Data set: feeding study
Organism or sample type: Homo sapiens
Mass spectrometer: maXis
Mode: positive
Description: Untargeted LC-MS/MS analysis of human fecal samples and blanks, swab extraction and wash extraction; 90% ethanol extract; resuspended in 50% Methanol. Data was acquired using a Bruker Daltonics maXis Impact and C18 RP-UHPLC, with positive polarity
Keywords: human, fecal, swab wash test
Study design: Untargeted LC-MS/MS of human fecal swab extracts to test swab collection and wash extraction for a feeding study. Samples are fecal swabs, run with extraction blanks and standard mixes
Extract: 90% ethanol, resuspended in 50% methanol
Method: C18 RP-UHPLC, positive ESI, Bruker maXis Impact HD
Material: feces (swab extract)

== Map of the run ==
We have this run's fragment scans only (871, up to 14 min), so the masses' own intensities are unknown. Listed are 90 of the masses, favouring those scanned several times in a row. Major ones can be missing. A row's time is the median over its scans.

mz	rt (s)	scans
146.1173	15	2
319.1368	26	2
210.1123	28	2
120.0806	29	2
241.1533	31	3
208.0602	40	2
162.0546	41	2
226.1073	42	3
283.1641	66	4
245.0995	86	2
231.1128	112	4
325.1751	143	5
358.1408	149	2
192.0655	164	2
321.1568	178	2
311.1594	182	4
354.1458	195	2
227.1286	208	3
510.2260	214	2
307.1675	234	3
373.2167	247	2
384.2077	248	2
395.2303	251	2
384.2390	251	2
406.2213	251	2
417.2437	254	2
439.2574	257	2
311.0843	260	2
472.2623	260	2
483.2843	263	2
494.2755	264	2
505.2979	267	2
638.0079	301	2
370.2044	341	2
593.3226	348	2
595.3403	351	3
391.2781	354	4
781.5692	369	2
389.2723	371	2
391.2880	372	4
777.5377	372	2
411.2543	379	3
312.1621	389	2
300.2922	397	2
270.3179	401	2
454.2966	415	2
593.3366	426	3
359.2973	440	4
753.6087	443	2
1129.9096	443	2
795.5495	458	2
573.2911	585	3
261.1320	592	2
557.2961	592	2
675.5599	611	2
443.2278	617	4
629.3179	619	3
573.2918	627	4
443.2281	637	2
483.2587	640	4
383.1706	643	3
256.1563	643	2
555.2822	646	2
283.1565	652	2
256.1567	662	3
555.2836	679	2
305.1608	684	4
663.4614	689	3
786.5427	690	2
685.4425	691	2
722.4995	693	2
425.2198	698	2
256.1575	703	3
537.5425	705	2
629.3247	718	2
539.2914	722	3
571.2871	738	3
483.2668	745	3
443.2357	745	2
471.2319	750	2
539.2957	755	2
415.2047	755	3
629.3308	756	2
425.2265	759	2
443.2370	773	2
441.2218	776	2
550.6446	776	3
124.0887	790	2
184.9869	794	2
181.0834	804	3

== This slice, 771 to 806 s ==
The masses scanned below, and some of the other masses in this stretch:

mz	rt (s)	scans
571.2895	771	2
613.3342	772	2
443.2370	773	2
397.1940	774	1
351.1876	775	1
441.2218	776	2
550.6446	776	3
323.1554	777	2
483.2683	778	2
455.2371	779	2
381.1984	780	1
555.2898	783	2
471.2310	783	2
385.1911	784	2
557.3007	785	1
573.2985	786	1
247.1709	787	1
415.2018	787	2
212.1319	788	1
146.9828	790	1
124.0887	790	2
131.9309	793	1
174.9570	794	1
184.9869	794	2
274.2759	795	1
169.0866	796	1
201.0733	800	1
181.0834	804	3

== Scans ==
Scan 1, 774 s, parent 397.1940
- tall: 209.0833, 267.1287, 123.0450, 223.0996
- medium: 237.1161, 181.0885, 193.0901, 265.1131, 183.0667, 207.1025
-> Probably not a sample metabolite as such: calcium adduct ion, CaC14H33N2O8+. (p = 0.69)

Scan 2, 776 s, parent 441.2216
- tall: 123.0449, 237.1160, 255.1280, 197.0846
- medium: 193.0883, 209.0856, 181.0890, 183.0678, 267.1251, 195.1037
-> No confident match or formula.

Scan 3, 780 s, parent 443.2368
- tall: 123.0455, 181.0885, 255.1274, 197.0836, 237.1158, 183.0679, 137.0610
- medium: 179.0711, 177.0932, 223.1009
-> Ranked ion formulas (unconfirmed): C28H31N2O3+, score 0.25.

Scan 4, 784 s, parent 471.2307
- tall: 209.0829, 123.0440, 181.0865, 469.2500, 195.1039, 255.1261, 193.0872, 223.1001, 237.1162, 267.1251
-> Unknown.

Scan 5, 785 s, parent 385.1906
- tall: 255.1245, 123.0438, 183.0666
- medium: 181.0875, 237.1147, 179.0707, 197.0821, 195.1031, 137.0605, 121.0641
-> Best ion formula, uncertain: C17H30NaO8+. (p = 0.60).
Peak formulas, by exact mass:
m/z 137.0605 C8H9O2+
m/z 179.0707 C10H11O3+
m/z 181.0875 C10H13O3+
m/z 183.0666 C9H11O4+
m/z 195.1031 C11H15O3+
m/z 197.0821 C10H13O4+
m/z 255.1245 C13H19O5+

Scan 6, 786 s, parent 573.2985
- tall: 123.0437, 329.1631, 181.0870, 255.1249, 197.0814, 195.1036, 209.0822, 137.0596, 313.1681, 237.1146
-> Ranked ion formulas (unconfirmed): C28H45O12+, score 0.11.

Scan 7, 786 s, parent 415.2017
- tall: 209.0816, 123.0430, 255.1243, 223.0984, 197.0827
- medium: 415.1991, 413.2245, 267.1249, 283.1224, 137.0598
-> Ranked ion formulas (unconfirmed): C21H27N4O5+, score 0.13.

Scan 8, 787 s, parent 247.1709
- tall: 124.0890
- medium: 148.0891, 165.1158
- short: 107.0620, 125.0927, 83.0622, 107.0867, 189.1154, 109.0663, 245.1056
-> Best ion formula, uncertain: C12H19N6+. (p = 0.74).
Peak formulas, by exact mass:
m/z 107.0620 C6H7N2+
m/z 124.0890 C6H10N3+
m/z 148.0891 C8H10N3+ loss of C4H9N3
m/z 165.1158 C8H13N4+ loss of C4H6N2

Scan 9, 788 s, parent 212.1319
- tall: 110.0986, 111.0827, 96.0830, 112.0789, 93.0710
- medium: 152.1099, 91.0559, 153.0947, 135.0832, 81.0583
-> Composition C11H18NO3+; not identified further. This scan alone may not settle the call. Much of the strong signal is not assigned to this ion.

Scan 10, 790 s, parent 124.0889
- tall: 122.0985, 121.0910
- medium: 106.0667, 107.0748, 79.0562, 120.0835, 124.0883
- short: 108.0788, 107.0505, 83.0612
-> Best ion formula, uncertain: C6H10N3+. This scan alone may not settle the call. Much of the strong signal is not assigned to this ion.

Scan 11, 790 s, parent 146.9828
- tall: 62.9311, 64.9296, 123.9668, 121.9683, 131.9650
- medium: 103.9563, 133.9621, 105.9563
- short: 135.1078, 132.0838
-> Likely inorganic or metal-containing ion. (p = 0.80)

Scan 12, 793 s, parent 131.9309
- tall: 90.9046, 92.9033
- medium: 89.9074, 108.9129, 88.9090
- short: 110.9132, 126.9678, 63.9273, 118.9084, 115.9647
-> Likely inorganic or metal-containing ion. (p = 0.80)

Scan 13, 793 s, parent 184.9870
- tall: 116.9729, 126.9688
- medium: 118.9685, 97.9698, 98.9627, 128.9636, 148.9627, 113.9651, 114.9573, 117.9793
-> Likely inorganic or metal-containing ion. (p = 0.80)

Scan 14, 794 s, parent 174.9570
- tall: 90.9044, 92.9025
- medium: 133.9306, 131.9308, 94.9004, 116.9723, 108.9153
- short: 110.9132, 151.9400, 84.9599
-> Likely inorganic or metal-containing ion. (p = 0.80)

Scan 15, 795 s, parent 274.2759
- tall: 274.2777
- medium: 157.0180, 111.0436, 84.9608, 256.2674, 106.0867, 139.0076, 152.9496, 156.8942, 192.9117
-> Best ion formula, uncertain: C16H36NO2+.

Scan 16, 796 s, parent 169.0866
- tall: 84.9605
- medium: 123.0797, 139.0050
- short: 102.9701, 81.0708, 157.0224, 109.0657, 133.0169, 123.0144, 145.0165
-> Best ion formula, uncertain: C9H13O3+. This spectrum alone may not be enough to confirm it. Much of the strong signal is not assigned to this ion.

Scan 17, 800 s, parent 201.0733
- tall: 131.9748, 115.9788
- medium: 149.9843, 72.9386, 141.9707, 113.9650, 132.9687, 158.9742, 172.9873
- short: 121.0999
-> Likely inorganic or metal-containing ion. (p = 0.80)

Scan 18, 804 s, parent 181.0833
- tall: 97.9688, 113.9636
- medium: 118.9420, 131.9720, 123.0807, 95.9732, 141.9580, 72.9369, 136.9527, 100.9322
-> Likely inorganic or metal-containing ion. (p = 0.80)

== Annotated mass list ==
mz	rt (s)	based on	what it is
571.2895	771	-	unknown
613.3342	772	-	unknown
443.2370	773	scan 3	unknown
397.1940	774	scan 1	probably a calcium adduct ion
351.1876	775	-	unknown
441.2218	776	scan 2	unknown
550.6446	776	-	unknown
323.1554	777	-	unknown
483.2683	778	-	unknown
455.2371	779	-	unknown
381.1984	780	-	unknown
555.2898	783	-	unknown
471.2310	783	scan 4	unknown
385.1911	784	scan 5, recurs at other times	tentatively C17H30NaO8+ (perhaps background, or a peak's tail)
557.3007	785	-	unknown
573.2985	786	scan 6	unknown
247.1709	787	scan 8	tentatively C12H19N6+
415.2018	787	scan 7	unknown
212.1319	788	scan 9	probably C11H18NO3+ (the spectrum may be mixed)
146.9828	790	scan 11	probably an inorganic or metal-containing ion
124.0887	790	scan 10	tentatively C6H10N3+ (the spectrum may be mixed)
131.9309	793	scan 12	probably an inorganic or metal-containing ion
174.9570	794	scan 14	probably an inorganic or metal-containing ion
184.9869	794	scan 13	probably an inorganic or metal-containing ion
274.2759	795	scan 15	tentatively C16H36NO2+
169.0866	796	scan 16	tentatively C9H13O3+ (the spectrum may be mixed)
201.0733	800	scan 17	probably an inorganic or metal-containing ion
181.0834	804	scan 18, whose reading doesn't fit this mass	unknown